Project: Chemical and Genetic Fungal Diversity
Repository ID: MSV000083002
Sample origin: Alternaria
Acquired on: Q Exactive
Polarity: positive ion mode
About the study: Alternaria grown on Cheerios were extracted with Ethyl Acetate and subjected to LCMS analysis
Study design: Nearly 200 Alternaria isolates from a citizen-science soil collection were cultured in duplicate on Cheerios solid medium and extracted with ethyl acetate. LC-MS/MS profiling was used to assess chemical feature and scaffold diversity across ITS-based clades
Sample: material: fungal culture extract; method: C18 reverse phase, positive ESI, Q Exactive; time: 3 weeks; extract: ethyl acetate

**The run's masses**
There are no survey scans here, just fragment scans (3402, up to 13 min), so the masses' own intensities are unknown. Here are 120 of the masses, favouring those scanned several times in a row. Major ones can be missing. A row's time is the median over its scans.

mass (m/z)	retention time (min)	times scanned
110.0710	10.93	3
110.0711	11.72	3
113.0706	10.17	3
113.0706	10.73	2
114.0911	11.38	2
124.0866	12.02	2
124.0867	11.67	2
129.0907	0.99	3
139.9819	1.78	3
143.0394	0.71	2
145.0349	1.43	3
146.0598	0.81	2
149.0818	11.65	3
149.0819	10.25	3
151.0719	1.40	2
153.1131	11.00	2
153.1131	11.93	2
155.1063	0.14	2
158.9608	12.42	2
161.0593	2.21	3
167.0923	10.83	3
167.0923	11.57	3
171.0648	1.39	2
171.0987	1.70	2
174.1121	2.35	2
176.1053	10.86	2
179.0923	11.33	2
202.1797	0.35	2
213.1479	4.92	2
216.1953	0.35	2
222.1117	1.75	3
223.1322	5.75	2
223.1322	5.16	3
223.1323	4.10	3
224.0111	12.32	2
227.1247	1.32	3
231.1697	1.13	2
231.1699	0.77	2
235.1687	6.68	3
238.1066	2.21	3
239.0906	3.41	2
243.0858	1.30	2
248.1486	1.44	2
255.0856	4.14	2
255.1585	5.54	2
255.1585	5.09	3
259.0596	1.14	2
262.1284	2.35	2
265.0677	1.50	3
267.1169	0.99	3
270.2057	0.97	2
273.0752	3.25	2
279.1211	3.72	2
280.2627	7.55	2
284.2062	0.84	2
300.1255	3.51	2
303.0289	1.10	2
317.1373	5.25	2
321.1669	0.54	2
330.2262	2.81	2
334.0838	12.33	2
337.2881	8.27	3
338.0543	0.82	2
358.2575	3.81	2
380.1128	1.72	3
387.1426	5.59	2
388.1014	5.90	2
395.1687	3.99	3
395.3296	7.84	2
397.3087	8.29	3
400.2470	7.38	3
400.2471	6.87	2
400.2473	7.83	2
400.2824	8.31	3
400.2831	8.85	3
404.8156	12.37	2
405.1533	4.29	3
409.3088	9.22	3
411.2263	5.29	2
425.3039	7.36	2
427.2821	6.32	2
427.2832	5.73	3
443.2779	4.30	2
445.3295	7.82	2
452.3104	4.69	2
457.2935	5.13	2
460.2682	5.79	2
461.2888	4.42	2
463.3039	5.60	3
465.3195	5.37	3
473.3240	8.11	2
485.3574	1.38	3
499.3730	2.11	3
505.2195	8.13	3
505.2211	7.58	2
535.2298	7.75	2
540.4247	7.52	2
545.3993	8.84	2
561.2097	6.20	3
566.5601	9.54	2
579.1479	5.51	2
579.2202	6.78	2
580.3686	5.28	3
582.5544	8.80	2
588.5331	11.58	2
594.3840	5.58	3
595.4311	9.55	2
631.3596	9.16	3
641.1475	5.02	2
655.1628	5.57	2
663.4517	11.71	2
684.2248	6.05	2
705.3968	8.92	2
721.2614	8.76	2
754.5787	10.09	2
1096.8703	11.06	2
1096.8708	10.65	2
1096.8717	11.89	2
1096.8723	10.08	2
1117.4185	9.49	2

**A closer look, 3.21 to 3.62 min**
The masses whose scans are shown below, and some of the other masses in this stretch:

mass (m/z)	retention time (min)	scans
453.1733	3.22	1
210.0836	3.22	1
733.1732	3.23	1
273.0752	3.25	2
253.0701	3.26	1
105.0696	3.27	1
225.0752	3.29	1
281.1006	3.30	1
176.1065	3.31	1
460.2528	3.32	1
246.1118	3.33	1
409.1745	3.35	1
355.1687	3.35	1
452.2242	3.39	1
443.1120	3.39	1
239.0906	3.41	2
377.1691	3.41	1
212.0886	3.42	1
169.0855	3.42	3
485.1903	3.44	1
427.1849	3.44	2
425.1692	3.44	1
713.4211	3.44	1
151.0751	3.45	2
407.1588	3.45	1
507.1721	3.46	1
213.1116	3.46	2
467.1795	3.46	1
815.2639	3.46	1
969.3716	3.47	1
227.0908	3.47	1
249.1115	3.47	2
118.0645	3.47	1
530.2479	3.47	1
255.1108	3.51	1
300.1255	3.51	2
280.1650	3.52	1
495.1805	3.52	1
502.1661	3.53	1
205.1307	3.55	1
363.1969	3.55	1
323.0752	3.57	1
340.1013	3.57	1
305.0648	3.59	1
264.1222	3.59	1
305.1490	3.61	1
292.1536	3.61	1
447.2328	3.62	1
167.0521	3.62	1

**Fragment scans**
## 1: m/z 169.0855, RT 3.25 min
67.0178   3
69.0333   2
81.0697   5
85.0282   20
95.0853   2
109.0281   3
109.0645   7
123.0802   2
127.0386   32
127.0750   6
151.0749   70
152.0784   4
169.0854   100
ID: Ion formula C9H13O3+; adduct and structure open.
Peak assignments: 169.0854 precursor; 151.0749 C9H11O2+; 127.0750 C7H11O2+; 127.0386 C6H7O3+; 109.0645 C7H9O+; 109.0281 C6H5O2+; 85.0282 C4H5O2+; 81.0697 C6H9+; 67.0178 C4H3O+

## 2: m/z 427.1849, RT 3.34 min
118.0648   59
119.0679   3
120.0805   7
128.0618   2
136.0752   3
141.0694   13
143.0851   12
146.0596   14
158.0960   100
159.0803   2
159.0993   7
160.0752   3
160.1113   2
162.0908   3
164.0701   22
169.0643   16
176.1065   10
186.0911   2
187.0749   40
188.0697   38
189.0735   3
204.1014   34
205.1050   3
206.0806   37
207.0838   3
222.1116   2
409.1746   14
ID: Ion C23H27N2O6+, likely [M+H]+ of C23H26N2O6; structure open.
Peak assignments: 409.1746 C23H25N2O5+; 206.0806 C11H12NO3+; 204.1014 C12H14NO2+; 188.0697 C11H10NO2+; 187.0749 C12H11O2+; 176.1065 C11H14NO+; 169.0643 C12H9O+; 164.0701 C9H10NO2+; 158.0960 C11H12N+; 146.0596 C9H8NO+; 143.0851 C11H11+; 141.0694 C11H9+; 120.0805 C8H10N+; 118.0648 C8H8N+

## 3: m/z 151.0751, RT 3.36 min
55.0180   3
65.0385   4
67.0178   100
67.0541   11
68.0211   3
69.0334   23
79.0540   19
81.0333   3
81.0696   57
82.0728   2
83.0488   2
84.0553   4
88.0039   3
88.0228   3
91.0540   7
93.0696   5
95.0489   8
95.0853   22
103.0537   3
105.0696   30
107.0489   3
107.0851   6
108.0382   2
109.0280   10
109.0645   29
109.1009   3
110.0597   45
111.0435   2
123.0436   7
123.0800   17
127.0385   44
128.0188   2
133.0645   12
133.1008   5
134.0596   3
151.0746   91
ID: Ion formula C9H11O2+; adduct and structure open.
Peak assignments: 151.0746 precursor; 133.0645 C9H9O+; 123.0800 C8H11O+; 123.0436 C7H7O2+; 109.0645 C7H9O+; 109.0280 C6H5O2+; 107.0851 C8H11+; 105.0696 C8H9+; 95.0853 C7H11+; 95.0489 C6H7O+; 93.0696 C7H9+; 91.0540 C7H7+; 81.0696 C6H9+; 79.0540 C6H7+; 69.0334 C4H5O+; 67.0541 C5H7+; 67.0178 C4H3O+

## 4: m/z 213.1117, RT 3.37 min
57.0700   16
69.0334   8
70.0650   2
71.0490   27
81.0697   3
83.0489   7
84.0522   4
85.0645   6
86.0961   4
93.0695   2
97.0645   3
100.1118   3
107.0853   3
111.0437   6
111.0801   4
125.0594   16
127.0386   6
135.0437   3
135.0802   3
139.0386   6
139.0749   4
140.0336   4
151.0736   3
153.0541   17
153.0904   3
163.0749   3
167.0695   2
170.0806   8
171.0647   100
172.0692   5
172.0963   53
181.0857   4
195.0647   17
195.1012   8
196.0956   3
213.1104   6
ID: Ion C11H17O4+, likely [M+H]+ of C11H16O4; structure open.
Peak assignments: 213.1104 precursor; 195.1012 C11H15O3+; 181.0857 C10H13O3+; 171.0647 C8H11O4+; 153.0541 C8H9O3+; 139.0749 C8H11O2+; 139.0386 C7H7O3+; 127.0386 C6H7O3+; 125.0594 C7H9O2+; 111.0801 C7H11O+; 111.0437 C6H7O2+; 85.0645 C5H9O+; 83.0489 C5H7O+; 71.0490 C4H7O+; 69.0334 C4H5O+; 57.0700 C4H9+

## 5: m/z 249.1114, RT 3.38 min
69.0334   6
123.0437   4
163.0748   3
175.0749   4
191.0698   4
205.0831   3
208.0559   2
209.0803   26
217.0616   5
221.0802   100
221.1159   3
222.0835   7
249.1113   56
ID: Ion formula C14H17O4+; adduct and structure open.
Peak assignments: 249.1113 precursor; 221.0802 C12H13O4+; 209.0803 C11H13O4+; 175.0749 C11H11O2+; 69.0334 C4H5O+

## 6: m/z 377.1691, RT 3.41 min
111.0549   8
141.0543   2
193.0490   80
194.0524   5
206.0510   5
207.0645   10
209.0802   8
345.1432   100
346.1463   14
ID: Tentative formulas, best first: C19H25N2O6+ 0.47. Mass differences fit CH4O to 345.1432. Low-mass fragments fit 111.0549 C5H7N2O+.

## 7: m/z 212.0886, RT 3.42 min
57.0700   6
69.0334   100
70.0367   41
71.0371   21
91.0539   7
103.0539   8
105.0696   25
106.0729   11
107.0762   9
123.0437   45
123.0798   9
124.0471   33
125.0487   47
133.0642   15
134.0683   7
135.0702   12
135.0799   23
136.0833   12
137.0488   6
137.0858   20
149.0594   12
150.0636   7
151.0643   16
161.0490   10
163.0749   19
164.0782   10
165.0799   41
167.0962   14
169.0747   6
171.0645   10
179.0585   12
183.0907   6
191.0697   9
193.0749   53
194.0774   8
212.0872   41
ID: Low-mass fragments fit 69.0334 C4H5O+, 57.0700 C4H9+.

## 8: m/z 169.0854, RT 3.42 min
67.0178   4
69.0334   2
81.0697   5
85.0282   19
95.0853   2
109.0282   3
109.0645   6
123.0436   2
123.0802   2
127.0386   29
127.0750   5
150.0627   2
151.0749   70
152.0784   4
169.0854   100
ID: Ion C9H13O3+, likely [M+H]+ of C9H12O3; structure open.
Candidates for C9H12O3 [M+H]+, with the chance of each: 5-acetyl-2,6-dimethyl-2,3-dihydropyran-4-one, CC(=O)C1=C(C)OC(C)CC1=O 0.21; 2-acetyl-3-hydroxy-5-methylcyclohex-2-en-1-one, CC(=O)C1=C(O)CC(C)CC1=O 0.12; other 0.67
Peak assignments: 169.0854 precursor; 151.0749 C9H11O2+; 127.0750 C7H11O2+; 127.0386 C6H7O3+; 109.0645 C7H9O+; 109.0282 C6H5O2+; 85.0282 C4H5O2+; 81.0697 C6H9+; 67.0178 C4H3O+

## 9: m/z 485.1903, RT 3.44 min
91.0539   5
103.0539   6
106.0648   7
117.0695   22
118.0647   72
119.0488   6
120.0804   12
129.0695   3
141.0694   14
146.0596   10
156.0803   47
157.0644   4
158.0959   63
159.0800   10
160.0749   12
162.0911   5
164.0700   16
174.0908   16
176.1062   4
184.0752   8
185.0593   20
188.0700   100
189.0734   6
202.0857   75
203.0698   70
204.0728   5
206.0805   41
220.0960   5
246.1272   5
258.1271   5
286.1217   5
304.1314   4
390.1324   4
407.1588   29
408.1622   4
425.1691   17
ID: [M+H]+ of C25H28N2O8; a weak lead is CC(=O)OC(c1ccccc1)C(NC(=O)C1(N)CCC(O)(c2ccccc2)C1OC(C)=O)C(=O)O or something close to it.
Candidates for C25H28N2O8 [M+H]+, with the chance of each: CC(=O)OC(c1ccccc1)C(NC(=O)C1(N)CCC(O)(c2ccccc2)C1OC(C)=O)C(=O)O 0.38; other 0.62
Peak assignments: 425.1691 C23H25N2O6+; 407.1588 C23H23N2O5+; 304.1314 C20H18NO2+; 286.1217 C20H16NO+; 258.1271 C19H16N+; 246.1272 C18H16N+; 220.0960 C12H14NO3+; 206.0805 C11H12NO3+; 203.0698 C12H11O3+; 202.0857 C12H12NO2+; 188.0700 C11H10NO2+; 185.0593 C12H9O2+; 184.0752 C12H10NO+; 174.0908 C11H12NO+; 164.0700 C9H10NO2+; 162.0911 C10H12NO+; 160.0749 C10H10NO+; 159.0800 C11H11O+; 158.0959 C11H12N+; 156.0803 C11H10N+; 146.0596 C9H8NO+; 141.0694 C11H9+; 120.0804 C8H10N+; 119.0488 C8H7O+; 118.0647 C8H8N+; 117.0695 C9H9+; 106.0648 C7H8N+; 103.0539 C8H7+; 91.0539 C7H7+

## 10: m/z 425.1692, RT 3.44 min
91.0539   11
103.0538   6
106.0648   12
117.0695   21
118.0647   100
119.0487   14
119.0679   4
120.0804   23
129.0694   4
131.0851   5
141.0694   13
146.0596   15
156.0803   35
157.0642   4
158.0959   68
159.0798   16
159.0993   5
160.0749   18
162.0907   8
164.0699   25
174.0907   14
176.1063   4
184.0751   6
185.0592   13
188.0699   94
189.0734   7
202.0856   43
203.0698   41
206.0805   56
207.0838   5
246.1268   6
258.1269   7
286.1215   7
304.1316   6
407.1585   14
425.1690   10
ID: Ion C23H25N2O6+, likely [M+H]+ of C23H24N2O6; structure open.
Peak assignments: 425.1690 precursor; 407.1585 C23H23N2O5+; 304.1316 C20H18NO2+; 286.1215 C20H16NO+; 258.1269 C19H16N+; 246.1268 C18H16N+; 206.0805 C11H12NO3+; 203.0698 C12H11O3+; 202.0856 C12H12NO2+; 188.0699 C11H10NO2+; 185.0592 C12H9O2+; 184.0751 C12H10NO+; 176.1063 C11H14NO+; 174.0907 C11H12NO+; 164.0699 C9H10NO2+; 162.0907 C10H12NO+; 160.0749 C10H10NO+; 159.0798 C11H11O+; 158.0959 C11H12N+; 157.0642 C11H9O+; 156.0803 C11H10N+; 146.0596 C9H8NO+; 141.0694 C11H9+; 131.0851 C10H11+; 129.0694 C10H9+; 120.0804 C8H10N+; 119.0487 C8H7O+; 118.0647 C8H8N+; 117.0695 C9H9+; 106.0648 C7H8N+; 103.0538 C8H7+; 91.0539 C7H7+

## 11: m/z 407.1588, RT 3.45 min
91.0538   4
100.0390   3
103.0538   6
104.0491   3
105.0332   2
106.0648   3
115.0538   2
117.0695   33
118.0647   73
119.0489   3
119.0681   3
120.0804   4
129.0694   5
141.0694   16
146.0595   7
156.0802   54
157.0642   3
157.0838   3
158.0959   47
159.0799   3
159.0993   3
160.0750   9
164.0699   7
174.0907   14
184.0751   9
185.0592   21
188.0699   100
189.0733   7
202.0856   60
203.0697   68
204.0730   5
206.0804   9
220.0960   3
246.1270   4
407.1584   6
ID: Elutes with scan 10, and together they fit one molecule, C23H24N2O6, as [M+H]+ there and [M+H-H2O]+ here. That would make the ion C23H23N2O5+.
Peak assignments: 407.1584 precursor; 206.0804 C11H12NO3+; 203.0697 C12H11O3+; 202.0856 C12H12NO2+; 188.0699 C11H10NO2+; 185.0592 C12H9O2+; 184.0751 C12H10NO+; 174.0907 C11H12NO+; 164.0699 C9H10NO2+; 160.0750 C10H10NO+; 158.0959 C11H12N+; 156.0802 C11H10N+; 146.0595 C9H8NO+; 141.0694 C11H9+; 129.0694 C10H9+; 120.0804 C8H10N+; 118.0647 C8H8N+; 117.0695 C9H9+; 103.0538 C8H7+; 91.0538 C7H7+

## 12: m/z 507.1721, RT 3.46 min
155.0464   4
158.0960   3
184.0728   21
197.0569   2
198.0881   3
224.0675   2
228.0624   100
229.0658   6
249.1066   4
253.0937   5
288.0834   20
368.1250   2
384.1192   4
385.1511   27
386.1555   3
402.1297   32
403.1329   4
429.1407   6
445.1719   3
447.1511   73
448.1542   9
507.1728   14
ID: Appears at about the same time as scan 9, and together they fit one molecule, C25H28N2O8, as [M+H]+ there and [M+Na]+ here. The ion is then C25H28N2NaO8+.
Peak assignments: 507.1728 precursor; 447.1511 C23H24N2NaO6+; 429.1407 C23H22N2NaO5+; 402.1297 C22H21NNaO5+; 385.1511 C22H22N2NaO3+; 384.1192 C22H19NNaO4+; 288.0834 C13H15NNaO5+; 253.0937 C13H14N2NaO2+; 228.0624 C11H11NNaO3+

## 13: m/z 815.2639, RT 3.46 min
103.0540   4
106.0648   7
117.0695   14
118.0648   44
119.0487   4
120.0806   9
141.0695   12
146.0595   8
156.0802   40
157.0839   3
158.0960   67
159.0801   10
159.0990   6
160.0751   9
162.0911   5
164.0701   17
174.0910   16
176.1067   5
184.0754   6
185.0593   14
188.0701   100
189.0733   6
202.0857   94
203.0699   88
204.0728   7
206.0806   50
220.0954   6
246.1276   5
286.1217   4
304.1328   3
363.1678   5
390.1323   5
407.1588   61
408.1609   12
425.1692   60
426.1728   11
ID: Low-mass fragments fit 158.0960 C11H12N+, 156.0802 C11H10N+, 141.0695 C11H9+, 120.0806 C8H10N+, 118.0648 C8H8N+, 117.0695 C9H9+, 106.0648 C7H8N+.

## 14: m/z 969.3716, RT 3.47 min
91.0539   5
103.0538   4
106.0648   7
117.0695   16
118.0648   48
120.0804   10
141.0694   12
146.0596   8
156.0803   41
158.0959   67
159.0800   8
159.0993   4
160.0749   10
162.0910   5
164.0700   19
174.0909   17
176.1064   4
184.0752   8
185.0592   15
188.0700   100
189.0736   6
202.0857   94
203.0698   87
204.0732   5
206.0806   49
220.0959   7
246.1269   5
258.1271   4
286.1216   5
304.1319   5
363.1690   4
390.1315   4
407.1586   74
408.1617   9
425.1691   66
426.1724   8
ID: Appears at about the same time as scan 9, and the two masses fit one molecule, C25H28N2O8, as [M+H]+ there and [2M+H]+ here. From this scan alone: Low-mass fragments fit 158.0959 C11H12N+, 156.0803 C11H10N+, 141.0694 C11H9+, 120.0804 C8H10N+, 118.0648 C8H8N+, 117.0695 C9H9+, 106.0648 C7H8N+.

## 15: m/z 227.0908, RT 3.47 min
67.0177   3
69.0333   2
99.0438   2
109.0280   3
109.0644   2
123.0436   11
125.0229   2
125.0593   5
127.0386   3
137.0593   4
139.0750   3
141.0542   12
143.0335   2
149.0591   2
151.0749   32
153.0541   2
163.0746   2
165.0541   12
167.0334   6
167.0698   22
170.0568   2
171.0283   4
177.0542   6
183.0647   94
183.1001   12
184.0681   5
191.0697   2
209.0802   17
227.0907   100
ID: Ion C11H15O5+, likely [M+H]+ of C11H14O5; structure open.
Candidates for C11H14O5 [M+H]+, with the chance of each: pyrenocine B, COc1cc(=O)oc(C)c1C(=O)CC(C)O 0.15; Isochlamydosporol, COc1cc(=O)oc2c1C(O)OC(C)C2C 0.05; other 0.80
Peak assignments: 227.0907 precursor; 209.0802 C11H13O4+; 183.0647 C9H11O4+; 177.0542 C10H9O3+; 171.0283 C7H7O5+; 167.0698 C9H11O3+; 167.0334 C8H7O4+; 165.0541 C9H9O3+; 151.0749 C9H11O2+; 141.0542 C7H9O3+; 137.0593 C8H9O2+; 125.0593 C7H9O2+; 123.0436 C7H7O2+

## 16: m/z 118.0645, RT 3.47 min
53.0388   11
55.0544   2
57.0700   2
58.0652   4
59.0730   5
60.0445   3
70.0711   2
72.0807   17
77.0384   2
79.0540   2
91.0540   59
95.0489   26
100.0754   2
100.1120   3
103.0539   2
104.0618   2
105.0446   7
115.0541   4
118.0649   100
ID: Ion formula C8H8N+; adduct and structure open.
Peak assignments: 118.0649 precursor; 91.0540 C7H7+; 53.0388 C4H5+

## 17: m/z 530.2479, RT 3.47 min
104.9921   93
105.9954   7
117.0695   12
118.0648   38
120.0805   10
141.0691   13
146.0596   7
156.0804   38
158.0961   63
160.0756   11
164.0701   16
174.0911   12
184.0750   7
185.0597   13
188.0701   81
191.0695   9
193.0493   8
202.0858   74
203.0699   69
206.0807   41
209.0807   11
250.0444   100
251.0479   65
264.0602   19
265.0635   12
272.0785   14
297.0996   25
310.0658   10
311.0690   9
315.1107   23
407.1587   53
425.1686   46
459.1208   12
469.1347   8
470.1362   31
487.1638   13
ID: Low-mass fragments fit 158.0961 C11H12N+, 156.0804 C11H10N+, 141.0691 C11H9+, 120.0805 C8H10N+, 118.0648 C8H8N+, 117.0695 C9H9+.

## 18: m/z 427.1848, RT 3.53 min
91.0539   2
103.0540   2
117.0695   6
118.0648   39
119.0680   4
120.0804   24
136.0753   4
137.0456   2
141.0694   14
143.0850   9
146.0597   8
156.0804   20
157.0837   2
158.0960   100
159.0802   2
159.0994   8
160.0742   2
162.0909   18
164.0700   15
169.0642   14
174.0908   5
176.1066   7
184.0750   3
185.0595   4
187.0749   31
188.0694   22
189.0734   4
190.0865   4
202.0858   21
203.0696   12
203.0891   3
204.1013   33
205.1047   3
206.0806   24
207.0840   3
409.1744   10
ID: Ion C23H27N2O6+, likely [M+H]+ of C23H26N2O6; structure open.
Peak assignments: 409.1744 C23H25N2O5+; 206.0806 C11H12NO3+; 204.1013 C12H14NO2+; 203.0696 C12H11O3+; 202.0858 C12H12NO2+; 188.0694 C11H10NO2+; 187.0749 C12H11O2+; 176.1066 C11H14NO+; 174.0908 C11H12NO+; 169.0642 C12H9O+; 164.0700 C9H10NO2+; 162.0909 C10H12NO+; 158.0960 C11H12N+; 156.0804 C11H10N+; 146.0597 C9H8NO+; 143.0850 C11H11+; 141.0694 C11H9+; 136.0753 C8H10NO+; 120.0804 C8H10N+; 118.0648 C8H8N+; 117.0695 C9H9+

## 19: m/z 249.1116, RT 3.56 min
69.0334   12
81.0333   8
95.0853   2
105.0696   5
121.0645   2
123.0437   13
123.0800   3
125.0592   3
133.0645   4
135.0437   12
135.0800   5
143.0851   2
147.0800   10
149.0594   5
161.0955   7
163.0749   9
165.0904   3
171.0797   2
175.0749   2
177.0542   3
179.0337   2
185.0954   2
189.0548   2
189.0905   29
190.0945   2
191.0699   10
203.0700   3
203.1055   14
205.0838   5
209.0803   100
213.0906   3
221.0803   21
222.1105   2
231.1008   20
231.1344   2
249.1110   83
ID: Ion formula C14H17O4+; adduct and structure open.
Peak assignments: 249.1110 precursor; 231.1008 C14H15O3+; 221.0803 C12H13O4+; 209.0803 C11H13O4+; 203.1055 C13H15O2+; 191.0699 C11H11O3+; 189.0905 C12H13O2+; 163.0749 C10H11O2+; 161.0955 C11H13O+; 149.0594 C9H9O2+; 147.0800 C10H11O+; 135.0800 C9H11O+; 135.0437 C8H7O2+; 133.0645 C9H9O+; 123.0437 C7H7O2+; 105.0696 C8H9+; 81.0333 C5H5O+; 69.0334 C4H5O+

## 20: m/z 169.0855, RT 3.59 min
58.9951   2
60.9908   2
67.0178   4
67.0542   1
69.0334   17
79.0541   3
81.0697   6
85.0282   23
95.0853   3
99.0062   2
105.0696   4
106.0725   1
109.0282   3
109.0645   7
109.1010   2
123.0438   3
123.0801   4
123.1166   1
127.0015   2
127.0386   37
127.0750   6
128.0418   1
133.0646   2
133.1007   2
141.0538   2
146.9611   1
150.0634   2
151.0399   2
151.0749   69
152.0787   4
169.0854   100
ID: Ion C9H13O3+, likely [M+H]+ of C9H12O3; structure open.
Candidates for C9H12O3 [M+H]+, with the chance of each: 5-acetyl-2,6-dimethyl-2,3-dihydropyran-4-one, CC(=O)C1=C(C)OC(C)CC1=O 0.21; 2-acetyl-3-hydroxy-5-methylcyclohex-2-en-1-one, CC(=O)C1=C(O)CC(C)CC1=O 0.12; other 0.67
Peak assignments: 169.0854 precursor; 151.0749 C9H11O2+; 127.0750 C7H11O2+; 127.0386 C6H7O3+; 123.0801 C8H11O+; 109.0645 C7H9O+; 109.0282 C6H5O2+; 105.0696 C8H9+; 95.0853 C7H11+; 85.0282 C4H5O2+; 81.0697 C6H9+; 69.0334 C4H5O+; 67.0178 C4H3O+

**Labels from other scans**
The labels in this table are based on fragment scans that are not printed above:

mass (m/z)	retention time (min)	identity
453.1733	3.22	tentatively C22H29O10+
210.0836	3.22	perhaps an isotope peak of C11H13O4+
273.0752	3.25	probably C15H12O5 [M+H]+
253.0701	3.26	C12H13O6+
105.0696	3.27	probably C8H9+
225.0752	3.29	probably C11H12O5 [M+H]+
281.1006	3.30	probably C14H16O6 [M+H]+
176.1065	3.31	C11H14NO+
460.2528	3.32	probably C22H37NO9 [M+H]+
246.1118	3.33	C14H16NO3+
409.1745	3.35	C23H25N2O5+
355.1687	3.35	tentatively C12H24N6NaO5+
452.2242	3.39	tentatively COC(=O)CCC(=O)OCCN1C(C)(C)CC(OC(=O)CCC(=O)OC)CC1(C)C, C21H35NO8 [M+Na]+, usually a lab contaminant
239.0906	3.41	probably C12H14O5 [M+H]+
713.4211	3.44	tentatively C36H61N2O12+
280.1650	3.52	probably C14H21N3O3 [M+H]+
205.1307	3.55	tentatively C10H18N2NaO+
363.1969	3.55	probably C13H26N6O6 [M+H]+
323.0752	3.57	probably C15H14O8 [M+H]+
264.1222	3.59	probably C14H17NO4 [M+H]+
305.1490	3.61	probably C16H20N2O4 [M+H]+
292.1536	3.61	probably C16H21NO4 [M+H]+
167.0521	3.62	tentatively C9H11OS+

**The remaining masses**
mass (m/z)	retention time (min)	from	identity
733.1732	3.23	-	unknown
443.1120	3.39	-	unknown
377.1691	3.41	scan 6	unknown
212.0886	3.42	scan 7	unknown
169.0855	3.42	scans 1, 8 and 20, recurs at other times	probably C9H12O3 [M+H]+ (perhaps background, or a peak's tail)
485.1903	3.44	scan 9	tentatively CC(=O)OC(c1ccccc1)C(NC(=O)C1(N)CCC(O)(c2ccccc2)C1OC(C)=O)C(=O)O or an isomer, C25H28N2O8 [M+H]+
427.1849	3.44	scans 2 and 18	probably C23H26N2O6 [M+H]+
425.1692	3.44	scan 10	probably C23H24N2O6 [M+H]+
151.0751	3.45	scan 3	C9H11O2+
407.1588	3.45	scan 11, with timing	probably [M+H-H2O]+ of the molecule that gives 425.1692 (C23H24N2O6)
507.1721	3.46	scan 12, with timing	probably [M+Na]+ of the molecule that gives 485.1903 (C25H28N2O8)
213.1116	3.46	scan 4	probably C11H16O4 [M+H]+
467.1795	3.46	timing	probably [M+H-H2O]+ of the molecule that gives 485.1903 (C25H28N2O8)
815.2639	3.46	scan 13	unknown
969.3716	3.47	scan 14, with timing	probably [2M+H]+ of the molecule that gives 485.1903 (C25H28N2O8)
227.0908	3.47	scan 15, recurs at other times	probably C11H14O5 [M+H]+ (perhaps background, or a peak's tail)
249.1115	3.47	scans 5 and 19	C14H17O4+
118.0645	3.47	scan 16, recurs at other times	C8H8N+ (perhaps background, or a peak's tail)
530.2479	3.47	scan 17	unknown
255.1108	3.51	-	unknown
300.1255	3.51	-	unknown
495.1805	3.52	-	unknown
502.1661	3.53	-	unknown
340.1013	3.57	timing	probably [M+NH4]+ of the molecule that gives 323.0752 (C15H14O8)
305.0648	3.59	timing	probably [M+H-H2O]+ of the molecule that gives 323.0752 (C15H14O8)
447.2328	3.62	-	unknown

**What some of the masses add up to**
- At 3.44 min, 4 masses probably come from one molecule, tentatively CC(=O)OC(c1ccccc1)C(NC(=O)C1(N)CCC(O)(c2ccccc2)C1OC(C)=O)C(=O)O or an isomer (C25H28N2O8): 485.1903 [M+H]+, 507.1721 [M+Na]+, 467.1795 [M+H-H2O]+ and 969.3716 [2M+H]+.
- At 3.44 min, 2 masses probably come from one molecule, C23H24N2O6: 425.1692 [M+H]+ and 407.1588 [M+H-H2O]+.
- At 3.57 min, 3 masses probably come from one molecule, C15H14O8: 323.0752 [M+H]+, 340.1013 [M+NH4]+ and 305.0648 [M+H-H2O]+.